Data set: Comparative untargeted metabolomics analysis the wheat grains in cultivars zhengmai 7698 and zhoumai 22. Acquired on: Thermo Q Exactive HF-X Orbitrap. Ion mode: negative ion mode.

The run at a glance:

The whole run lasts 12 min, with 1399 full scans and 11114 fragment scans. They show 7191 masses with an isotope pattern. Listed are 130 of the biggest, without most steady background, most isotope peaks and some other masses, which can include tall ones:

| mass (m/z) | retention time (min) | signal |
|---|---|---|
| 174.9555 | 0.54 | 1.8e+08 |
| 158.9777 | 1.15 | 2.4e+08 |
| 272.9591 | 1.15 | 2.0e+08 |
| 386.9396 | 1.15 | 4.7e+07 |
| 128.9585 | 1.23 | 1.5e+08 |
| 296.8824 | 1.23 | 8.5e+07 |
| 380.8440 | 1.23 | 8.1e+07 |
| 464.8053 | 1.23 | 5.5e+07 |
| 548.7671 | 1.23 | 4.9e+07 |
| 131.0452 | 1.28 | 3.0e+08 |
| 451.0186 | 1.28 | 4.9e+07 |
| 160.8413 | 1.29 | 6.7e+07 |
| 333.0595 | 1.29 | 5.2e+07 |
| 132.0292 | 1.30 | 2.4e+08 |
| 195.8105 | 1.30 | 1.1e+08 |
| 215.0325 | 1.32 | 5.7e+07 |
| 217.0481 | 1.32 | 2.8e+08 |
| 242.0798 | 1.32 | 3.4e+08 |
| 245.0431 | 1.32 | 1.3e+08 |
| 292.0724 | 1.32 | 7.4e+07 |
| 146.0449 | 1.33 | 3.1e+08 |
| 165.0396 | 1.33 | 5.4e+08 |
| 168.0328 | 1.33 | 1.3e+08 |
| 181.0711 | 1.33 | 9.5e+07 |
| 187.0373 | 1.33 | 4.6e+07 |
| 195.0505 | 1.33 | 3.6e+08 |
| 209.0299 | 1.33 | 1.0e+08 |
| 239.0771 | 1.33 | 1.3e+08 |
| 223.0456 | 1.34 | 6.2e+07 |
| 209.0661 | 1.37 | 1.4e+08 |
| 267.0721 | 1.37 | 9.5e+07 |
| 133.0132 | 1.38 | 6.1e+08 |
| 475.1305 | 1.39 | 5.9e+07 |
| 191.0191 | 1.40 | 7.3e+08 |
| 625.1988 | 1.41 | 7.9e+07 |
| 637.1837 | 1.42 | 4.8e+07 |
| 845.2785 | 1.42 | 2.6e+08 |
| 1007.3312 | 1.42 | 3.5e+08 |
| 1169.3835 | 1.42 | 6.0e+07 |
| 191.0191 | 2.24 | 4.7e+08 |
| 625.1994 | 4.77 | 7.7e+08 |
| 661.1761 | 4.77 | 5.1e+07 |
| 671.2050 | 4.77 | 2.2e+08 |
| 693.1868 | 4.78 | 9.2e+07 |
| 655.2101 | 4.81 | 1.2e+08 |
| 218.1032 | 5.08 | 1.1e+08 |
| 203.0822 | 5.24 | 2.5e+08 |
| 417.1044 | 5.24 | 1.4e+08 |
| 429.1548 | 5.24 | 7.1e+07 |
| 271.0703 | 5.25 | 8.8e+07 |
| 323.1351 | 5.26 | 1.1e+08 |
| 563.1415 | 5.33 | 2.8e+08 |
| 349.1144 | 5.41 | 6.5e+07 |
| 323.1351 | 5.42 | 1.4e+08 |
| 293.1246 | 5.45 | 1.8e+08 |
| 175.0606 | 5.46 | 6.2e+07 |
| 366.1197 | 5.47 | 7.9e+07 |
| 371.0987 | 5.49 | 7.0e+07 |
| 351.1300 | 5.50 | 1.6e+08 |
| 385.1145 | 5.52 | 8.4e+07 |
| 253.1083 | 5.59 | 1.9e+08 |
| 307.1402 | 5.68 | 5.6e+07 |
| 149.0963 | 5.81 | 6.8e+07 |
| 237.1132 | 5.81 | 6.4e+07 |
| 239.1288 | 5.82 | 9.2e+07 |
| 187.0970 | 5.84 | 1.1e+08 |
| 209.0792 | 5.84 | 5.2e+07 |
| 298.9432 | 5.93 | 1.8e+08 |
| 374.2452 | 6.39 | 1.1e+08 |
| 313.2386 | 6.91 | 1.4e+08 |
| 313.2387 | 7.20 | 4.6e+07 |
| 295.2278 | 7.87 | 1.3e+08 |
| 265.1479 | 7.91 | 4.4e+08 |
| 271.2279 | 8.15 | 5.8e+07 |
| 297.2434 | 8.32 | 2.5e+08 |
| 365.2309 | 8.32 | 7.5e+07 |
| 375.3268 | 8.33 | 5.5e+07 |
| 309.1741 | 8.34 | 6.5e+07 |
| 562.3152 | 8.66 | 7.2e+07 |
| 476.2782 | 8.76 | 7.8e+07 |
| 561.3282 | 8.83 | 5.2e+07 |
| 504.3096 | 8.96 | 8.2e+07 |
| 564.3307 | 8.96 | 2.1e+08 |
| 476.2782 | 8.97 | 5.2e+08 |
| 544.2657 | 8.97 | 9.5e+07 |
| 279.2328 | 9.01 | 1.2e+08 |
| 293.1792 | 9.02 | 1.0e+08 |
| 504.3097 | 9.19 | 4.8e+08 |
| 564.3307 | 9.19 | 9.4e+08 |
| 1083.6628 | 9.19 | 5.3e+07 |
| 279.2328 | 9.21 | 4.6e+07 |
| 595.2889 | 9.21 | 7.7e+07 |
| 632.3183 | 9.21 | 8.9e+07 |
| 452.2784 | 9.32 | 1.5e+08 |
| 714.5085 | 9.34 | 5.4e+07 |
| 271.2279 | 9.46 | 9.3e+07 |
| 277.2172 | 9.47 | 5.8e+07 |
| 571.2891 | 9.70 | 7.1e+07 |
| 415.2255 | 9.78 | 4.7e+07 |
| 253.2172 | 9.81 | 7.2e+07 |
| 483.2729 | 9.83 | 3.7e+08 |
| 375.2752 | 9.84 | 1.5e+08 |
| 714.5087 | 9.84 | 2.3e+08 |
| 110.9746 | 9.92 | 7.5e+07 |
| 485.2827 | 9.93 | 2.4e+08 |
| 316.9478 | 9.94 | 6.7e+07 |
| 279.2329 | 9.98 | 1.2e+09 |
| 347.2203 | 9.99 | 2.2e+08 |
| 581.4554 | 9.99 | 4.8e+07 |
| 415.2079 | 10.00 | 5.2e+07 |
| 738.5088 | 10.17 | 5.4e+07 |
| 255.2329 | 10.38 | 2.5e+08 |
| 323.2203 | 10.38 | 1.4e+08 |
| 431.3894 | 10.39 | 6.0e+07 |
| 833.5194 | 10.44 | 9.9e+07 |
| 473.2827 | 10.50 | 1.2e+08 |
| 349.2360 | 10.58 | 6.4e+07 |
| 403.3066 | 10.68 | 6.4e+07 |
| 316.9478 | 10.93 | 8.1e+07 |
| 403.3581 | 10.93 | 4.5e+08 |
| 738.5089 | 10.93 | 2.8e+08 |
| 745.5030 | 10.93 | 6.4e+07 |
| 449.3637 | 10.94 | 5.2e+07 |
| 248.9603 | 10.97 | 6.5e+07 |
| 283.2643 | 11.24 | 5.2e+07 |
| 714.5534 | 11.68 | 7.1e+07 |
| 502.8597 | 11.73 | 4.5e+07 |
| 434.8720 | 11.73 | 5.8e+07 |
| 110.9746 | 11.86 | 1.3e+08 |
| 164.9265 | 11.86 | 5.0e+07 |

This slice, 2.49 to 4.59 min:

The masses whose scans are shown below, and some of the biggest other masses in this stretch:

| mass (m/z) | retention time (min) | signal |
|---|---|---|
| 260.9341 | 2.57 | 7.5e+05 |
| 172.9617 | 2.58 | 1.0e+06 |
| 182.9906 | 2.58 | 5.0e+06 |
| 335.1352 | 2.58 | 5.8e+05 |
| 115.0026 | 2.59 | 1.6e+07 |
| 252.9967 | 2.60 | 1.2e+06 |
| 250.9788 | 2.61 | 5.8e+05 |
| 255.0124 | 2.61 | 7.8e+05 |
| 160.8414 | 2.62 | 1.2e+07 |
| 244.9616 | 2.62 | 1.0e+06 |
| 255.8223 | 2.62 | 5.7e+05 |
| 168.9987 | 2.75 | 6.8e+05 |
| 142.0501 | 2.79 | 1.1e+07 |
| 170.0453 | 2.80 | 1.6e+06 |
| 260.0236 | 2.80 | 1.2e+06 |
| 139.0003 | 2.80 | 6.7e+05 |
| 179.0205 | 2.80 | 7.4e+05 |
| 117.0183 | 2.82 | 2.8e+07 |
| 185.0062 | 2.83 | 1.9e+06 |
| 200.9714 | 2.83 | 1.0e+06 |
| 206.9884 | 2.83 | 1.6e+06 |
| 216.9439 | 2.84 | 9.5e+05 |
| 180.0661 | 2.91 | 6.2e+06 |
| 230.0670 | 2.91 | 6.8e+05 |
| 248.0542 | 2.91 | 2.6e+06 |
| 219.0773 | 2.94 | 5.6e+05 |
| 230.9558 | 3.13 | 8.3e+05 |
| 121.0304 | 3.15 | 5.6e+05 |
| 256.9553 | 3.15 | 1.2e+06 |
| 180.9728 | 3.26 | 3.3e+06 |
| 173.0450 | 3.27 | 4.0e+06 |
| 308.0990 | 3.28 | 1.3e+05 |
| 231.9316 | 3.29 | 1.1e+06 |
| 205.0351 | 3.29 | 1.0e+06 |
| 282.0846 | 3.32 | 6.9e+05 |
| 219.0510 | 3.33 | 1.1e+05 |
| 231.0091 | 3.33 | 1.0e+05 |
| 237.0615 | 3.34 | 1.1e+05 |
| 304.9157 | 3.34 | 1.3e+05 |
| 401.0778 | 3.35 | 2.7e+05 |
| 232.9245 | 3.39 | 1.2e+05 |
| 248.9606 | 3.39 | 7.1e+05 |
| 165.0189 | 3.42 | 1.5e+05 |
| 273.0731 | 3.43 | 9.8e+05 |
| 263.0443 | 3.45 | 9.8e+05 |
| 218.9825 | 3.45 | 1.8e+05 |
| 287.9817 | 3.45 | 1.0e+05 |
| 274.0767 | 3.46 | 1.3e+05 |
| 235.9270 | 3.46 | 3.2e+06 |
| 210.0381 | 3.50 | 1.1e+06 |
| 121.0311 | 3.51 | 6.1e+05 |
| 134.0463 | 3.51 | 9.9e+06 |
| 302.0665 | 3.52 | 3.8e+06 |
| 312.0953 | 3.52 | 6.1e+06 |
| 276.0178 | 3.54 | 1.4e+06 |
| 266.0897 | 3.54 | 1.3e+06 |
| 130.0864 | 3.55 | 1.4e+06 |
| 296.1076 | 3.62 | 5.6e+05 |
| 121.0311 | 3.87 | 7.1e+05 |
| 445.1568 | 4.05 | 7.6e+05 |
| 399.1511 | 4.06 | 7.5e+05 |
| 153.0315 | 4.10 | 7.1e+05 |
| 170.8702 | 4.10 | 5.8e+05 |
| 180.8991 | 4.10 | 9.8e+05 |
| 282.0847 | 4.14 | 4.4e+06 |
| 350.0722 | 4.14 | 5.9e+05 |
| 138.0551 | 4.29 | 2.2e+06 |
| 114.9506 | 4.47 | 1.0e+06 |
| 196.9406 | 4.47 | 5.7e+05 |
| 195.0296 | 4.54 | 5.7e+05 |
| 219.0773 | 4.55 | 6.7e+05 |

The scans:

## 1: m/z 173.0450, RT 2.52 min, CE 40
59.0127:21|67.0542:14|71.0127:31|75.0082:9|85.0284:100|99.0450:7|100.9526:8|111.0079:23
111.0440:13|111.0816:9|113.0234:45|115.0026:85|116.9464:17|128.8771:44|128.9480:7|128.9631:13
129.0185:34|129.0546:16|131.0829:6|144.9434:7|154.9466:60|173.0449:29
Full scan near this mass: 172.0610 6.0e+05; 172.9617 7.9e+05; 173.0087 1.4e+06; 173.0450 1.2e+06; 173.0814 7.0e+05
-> Ion formula probably C7H9O5-. Estimated probability 0.85. The spectrum may be mixed.
Peak formulas, by exact mass: 173.0449: C7H9O5- precursor | 129.0546: C6H9O3- | 129.0185: C5H5O4- | 115.0026: C4H3O4- | 113.0234: C5H5O3- | 111.0440: C6H7O2- | 111.0079: C5H3O3- | 99.0450: C5H7O2- | 85.0284: C4H5O2- | 75.0082: C2H3O3- | 71.0127: C3H3O2- | 67.0542: C5H7- | 59.0127: C2H3O2-

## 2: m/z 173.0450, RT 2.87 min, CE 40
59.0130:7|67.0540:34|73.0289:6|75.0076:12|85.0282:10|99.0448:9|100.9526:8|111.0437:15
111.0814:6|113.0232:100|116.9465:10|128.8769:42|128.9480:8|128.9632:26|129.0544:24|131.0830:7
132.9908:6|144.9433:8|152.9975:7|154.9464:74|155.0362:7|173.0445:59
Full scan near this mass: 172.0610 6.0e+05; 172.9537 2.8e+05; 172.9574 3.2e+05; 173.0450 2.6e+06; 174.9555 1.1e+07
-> Ion formula probably C7H9O5-. Estimated probability 0.83.
Peak formulas, by exact mass: 173.0445: C7H9O5- precursor | 129.0544: C6H9O3- | 113.0232: C5H5O3- | 111.0437: C6H7O2- | 99.0448: C5H7O2- | 85.0282: C4H5O2- | 75.0076: C2H3O3- | 73.0289: C3H5O2- | 67.0540: C5H7- | 59.0130: C2H3O2-

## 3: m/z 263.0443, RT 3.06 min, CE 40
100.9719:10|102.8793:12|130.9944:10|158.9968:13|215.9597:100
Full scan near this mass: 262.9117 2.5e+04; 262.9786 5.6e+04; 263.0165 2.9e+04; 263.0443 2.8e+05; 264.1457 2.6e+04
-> Reads as inorganic or metal-containing ion. Estimated probability 0.65.

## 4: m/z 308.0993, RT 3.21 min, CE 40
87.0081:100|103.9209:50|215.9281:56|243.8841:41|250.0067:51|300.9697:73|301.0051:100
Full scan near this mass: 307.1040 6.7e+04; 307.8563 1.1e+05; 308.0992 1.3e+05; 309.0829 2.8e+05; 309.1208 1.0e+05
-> Ion formula probably C11H18NO9-. Some main peaks are unassigned, so the spectrum may be mixed. The spectrum may be mixed.

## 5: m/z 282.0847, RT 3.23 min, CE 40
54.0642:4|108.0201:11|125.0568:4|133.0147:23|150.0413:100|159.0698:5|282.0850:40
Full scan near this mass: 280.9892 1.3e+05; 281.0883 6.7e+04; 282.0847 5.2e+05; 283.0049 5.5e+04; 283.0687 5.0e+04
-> Likely Guanosine, Nc1nc2c(ncn2C2OC(CO)C(O)C2O)c(=O)[nH]1 (C10H13N5O5, [M-H]-). Estimated probability 0.82. Class: Purine nucleosides.
Candidates for C10H13N5O5 [M-H]-, with the chance of each: Guanosine, Nc1nc2c(ncn2C2OC(CO)C(O)C2O)c(=O)[nH]1 82% | something else 18%
Peak formulas, by exact mass: 282.0850: C10H12N5O5- precursor | 150.0413: C5H4N5O- from *n1cnc2c(=O)[nH]c(N)nc21 | 108.0201: C4H2N3O-

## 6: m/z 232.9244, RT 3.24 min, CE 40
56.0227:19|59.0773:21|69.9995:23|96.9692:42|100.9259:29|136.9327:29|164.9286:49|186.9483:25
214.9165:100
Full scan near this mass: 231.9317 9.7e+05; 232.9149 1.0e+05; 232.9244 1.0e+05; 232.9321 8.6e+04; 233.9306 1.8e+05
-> Reads as inorganic or metal-containing ion. Estimated probability 0.65. The spectrum may be mixed.

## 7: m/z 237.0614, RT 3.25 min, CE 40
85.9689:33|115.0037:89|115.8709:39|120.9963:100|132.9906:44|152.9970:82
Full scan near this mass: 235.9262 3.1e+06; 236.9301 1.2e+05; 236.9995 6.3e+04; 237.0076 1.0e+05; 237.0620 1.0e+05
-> Ion formula probably C8H13O8-. This scan alone may not settle the call. Some main peaks are unassigned, so the spectrum may be mixed. The spectrum may be mixed.

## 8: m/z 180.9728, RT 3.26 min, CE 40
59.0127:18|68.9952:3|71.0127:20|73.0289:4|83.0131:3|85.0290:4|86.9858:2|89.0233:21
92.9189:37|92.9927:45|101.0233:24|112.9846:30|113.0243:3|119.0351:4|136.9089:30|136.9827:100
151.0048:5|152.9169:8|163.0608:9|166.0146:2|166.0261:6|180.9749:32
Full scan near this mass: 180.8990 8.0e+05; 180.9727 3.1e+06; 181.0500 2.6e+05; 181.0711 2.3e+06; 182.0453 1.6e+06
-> Reads as inorganic or metal-containing ion. Estimated probability 0.80. The spectrum may be mixed.

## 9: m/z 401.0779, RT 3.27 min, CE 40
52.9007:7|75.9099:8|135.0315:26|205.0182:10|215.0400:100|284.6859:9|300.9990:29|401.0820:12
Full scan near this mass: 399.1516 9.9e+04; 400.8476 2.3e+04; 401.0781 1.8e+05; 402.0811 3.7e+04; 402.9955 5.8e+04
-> Ranked ion formulas (unconfirmed): C14H17N4O8S- 0.32.

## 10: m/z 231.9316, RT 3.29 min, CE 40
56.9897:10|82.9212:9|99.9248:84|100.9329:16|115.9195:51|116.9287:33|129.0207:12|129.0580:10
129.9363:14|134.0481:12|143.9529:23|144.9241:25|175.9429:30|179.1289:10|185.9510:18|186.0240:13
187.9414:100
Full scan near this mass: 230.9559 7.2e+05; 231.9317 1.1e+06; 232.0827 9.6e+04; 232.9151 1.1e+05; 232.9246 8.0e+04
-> Reads as inorganic or metal-containing ion. Estimated probability 0.80.

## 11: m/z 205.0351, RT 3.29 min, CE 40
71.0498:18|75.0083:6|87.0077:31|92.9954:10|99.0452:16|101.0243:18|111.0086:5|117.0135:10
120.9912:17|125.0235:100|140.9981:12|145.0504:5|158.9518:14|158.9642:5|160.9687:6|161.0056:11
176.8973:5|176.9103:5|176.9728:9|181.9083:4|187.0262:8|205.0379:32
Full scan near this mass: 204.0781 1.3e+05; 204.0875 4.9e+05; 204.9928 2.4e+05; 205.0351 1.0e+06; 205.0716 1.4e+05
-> Ion formula probably C7H9O7-. Estimated probability 0.82. Class: Carboxylic acids and derivatives.
Peak formulas, by exact mass: 125.0235: C6H5O3- | 111.0086: C5H3O3- | 101.0243: C4H5O3- | 99.0452: C5H7O2- | 87.0077: C3H3O3- | 75.0083: C2H3O3- | 71.0498: C4H7O-

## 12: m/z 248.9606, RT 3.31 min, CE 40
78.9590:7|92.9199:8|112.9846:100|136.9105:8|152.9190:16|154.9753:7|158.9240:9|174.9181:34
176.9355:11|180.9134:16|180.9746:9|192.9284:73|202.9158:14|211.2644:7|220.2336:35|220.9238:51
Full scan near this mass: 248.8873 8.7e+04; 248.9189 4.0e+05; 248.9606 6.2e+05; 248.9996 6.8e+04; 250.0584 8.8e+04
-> Reads as inorganic or metal-containing ion. Estimated probability 0.80. The spectrum may be mixed.

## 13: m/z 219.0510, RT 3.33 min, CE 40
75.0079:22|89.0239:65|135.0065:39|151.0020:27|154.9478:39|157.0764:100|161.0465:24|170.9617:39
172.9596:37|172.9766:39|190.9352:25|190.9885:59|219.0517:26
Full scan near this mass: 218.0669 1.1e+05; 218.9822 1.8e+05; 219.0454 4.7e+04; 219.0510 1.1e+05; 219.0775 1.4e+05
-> Ion formula probably C8H11O7-. This ion alone may not settle the call. The spectrum may be mixed.

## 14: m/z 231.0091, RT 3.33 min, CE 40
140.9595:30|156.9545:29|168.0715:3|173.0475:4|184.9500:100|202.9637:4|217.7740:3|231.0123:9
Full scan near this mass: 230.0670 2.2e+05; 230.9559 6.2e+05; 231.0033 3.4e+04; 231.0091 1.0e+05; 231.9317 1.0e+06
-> Reads as inorganic or metal-containing ion. Estimated probability 0.80. The spectrum may be mixed.

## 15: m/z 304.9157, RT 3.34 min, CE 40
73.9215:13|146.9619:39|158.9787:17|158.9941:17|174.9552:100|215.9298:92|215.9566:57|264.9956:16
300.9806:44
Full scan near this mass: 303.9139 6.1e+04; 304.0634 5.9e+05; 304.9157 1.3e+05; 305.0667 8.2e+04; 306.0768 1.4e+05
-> Reads as inorganic or metal-containing ion. Estimated probability 0.80. The spectrum may be mixed.

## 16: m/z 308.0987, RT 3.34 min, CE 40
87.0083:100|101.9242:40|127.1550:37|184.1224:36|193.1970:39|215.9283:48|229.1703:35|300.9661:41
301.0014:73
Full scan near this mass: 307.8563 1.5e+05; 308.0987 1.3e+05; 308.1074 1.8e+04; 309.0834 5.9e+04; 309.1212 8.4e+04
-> Ion formula probably C11H18NO9-. Some main peaks are unassigned, so the spectrum may be mixed. The spectrum may be mixed.

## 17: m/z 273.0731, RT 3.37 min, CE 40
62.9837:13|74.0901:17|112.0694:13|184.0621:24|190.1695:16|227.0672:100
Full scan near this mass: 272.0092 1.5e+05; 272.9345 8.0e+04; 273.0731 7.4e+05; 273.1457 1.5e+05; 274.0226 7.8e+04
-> Ion formula probably C10H13N2O7-.

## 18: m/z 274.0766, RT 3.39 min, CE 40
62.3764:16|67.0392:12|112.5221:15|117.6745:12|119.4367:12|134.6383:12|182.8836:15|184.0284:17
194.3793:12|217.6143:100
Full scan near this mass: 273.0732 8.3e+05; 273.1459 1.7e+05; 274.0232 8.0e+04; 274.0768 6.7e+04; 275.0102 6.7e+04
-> Ion formula probably C10H13N2O7-. What was isolated is the M+1 isotope of that ion. The spectrum may be mixed.

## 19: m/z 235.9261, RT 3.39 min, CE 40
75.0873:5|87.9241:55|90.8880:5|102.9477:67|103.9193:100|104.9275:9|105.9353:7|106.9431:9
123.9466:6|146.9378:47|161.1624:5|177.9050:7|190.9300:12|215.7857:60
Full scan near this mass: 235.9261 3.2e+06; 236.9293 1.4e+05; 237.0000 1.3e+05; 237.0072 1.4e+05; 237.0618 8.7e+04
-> Reads as inorganic or metal-containing ion. Estimated probability 0.80.

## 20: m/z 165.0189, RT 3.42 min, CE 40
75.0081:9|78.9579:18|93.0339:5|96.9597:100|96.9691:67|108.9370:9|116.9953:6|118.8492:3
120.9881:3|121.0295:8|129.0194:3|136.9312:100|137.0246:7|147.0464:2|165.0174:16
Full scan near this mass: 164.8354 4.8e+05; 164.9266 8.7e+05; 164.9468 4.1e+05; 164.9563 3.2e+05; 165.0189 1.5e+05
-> Ion formula probably C8H5O4-. Some main peaks are unassigned, so the spectrum may be mixed. The spectrum may be mixed.

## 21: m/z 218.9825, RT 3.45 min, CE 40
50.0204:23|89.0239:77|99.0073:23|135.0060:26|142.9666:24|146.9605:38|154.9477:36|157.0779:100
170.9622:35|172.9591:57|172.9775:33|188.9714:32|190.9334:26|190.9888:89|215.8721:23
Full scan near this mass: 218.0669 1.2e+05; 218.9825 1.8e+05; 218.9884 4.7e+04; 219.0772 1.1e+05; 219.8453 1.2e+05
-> Precursor loses CH2O to 188.9714. The spectrum may be mixed.

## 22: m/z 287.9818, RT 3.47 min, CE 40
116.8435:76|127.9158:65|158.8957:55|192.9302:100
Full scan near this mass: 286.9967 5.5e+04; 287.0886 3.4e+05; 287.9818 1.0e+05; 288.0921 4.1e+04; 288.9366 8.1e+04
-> Reads as inorganic or metal-containing ion. Estimated probability 0.65.

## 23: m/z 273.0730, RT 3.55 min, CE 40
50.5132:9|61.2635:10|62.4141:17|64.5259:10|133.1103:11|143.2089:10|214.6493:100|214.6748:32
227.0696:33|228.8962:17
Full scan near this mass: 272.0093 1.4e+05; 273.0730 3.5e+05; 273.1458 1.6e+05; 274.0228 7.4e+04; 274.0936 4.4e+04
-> Ion formula probably C10H13N2O7-. Some main peaks are unassigned, so the spectrum may be mixed. The spectrum may be mixed.

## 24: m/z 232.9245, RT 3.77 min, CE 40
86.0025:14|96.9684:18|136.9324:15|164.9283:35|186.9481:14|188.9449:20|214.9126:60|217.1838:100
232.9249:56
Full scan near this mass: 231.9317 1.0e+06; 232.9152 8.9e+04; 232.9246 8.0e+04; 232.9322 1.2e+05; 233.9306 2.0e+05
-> Reads as inorganic or metal-containing ion. Estimated probability 0.80. The spectrum may be mixed.

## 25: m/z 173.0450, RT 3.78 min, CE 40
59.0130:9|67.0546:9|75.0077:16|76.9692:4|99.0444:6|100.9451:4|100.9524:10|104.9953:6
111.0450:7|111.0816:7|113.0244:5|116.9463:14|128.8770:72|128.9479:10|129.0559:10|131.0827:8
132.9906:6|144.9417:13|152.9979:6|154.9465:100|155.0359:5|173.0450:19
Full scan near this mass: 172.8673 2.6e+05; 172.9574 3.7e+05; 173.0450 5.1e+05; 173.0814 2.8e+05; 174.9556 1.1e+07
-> Ion formula probably C7H9O5-. Some main peaks are unassigned, so the spectrum may be mixed. The spectrum may be mixed.

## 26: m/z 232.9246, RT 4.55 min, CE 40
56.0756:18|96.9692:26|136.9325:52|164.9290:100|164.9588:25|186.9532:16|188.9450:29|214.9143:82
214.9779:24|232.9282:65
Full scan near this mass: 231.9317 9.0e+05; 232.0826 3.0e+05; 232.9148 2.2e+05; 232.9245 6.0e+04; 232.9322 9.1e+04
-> Reads as inorganic or metal-containing ion. Estimated probability 0.80. The spectrum may be mixed.

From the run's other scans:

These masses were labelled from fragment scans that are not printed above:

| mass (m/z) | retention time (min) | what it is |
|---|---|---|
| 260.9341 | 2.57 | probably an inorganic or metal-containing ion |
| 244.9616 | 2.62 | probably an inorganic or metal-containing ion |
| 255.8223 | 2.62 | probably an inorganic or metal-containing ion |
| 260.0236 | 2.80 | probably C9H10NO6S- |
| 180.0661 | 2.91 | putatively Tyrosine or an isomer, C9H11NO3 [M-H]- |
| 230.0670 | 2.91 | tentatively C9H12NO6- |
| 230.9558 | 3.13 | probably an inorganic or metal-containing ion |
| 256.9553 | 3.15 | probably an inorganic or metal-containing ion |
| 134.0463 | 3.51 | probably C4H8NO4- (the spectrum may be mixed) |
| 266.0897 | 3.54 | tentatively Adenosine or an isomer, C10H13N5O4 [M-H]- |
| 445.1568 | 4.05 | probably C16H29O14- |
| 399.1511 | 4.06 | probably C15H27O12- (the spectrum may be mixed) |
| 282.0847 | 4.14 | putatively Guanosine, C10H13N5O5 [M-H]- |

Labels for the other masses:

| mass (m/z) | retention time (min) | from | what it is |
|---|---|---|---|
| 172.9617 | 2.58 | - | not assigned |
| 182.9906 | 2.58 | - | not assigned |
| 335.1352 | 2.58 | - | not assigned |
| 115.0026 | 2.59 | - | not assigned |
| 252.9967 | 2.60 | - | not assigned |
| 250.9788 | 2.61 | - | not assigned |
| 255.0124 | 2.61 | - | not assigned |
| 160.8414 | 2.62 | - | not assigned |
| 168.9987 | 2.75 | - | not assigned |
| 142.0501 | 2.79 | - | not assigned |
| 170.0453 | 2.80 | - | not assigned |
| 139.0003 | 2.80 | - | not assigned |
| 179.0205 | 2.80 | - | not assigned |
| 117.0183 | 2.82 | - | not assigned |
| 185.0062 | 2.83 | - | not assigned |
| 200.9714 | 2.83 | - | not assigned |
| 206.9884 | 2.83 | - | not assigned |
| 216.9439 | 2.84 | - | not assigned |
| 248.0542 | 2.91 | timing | probably [M-H+HCOONa]- of the molecule that gives 180.0661 (putatively Tyrosine or an isomer) |
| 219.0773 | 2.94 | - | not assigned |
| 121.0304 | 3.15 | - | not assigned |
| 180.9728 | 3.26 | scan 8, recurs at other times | probably an inorganic or metal-containing ion (perhaps background, or a peak's tail) |
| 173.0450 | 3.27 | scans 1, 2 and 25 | tentatively C7H9O5- (the spectrum may be mixed) |
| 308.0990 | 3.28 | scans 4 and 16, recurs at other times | tentatively C11H18NO9- (the spectrum may be mixed) (perhaps background, or a peak's tail) |
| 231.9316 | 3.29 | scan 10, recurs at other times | probably an inorganic or metal-containing ion (perhaps background, or a peak's tail) |
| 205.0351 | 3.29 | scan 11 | tentatively C7H9O7- |
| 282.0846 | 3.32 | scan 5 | likely Guanosine, C10H13N5O5 [M-H]- |
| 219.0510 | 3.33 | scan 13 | tentatively C8H11O7- (the spectrum may be mixed) |
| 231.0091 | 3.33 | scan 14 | probably an inorganic or metal-containing ion |
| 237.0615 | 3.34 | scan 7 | tentatively C8H13O8- (the spectrum may be mixed) |
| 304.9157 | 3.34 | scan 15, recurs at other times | probably an inorganic or metal-containing ion (perhaps background, or a peak's tail) |
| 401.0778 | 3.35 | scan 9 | not assigned |
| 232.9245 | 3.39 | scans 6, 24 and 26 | probably an inorganic or metal-containing ion |
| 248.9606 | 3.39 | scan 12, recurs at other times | probably an inorganic or metal-containing ion (perhaps background, or a peak's tail) |
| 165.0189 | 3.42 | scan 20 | tentatively C8H5O4- (the spectrum may be mixed) |
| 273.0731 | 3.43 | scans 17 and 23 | tentatively C10H13N2O7- |
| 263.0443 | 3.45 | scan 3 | probably an inorganic or metal-containing ion |
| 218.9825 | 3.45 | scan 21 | not assigned |
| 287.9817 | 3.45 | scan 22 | probably an inorganic or metal-containing ion |
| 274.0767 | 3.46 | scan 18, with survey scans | probably an isotope peak of 273.0731 |
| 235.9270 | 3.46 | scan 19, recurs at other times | probably an inorganic or metal-containing ion (perhaps background, or a peak's tail) |
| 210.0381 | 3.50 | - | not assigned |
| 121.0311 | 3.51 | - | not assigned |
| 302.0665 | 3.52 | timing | probably [M+Cl]- of the molecule that gives 266.0897 (tentatively Adenosine or an isomer) |
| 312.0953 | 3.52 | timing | probably [M+HCOO]- of the molecule that gives 266.0897 (tentatively Adenosine or an isomer) |
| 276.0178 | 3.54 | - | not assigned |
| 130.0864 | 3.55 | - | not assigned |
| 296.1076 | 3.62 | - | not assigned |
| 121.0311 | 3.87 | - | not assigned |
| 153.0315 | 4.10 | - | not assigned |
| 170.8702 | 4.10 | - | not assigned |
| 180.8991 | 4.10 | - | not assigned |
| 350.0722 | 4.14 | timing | probably [M-H+HCOONa]- of the molecule that gives 282.0847 (putatively Guanosine) |
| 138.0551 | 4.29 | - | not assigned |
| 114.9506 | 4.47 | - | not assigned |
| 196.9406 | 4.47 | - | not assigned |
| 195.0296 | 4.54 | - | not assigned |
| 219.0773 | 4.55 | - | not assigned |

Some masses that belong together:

- At 2.91 min, 2 masses probably come from one molecule, putatively Tyrosine or an isomer (C9H11NO3): 180.0661 [M-H]- and 248.0542 [M-H+HCOONa]-.
- At 3.54 min, 3 masses probably come from one molecule, tentatively Adenosine or an isomer (C10H13N5O4): 266.0897 [M-H]-, 312.0953 [M+HCOO]- and 302.0665 [M+Cl]-.
- At 4.14 min, 2 masses probably come from one molecule, putatively Guanosine (C10H13N5O5): 282.0847 [M-H]- and 350.0722 [M-H+HCOONa]-.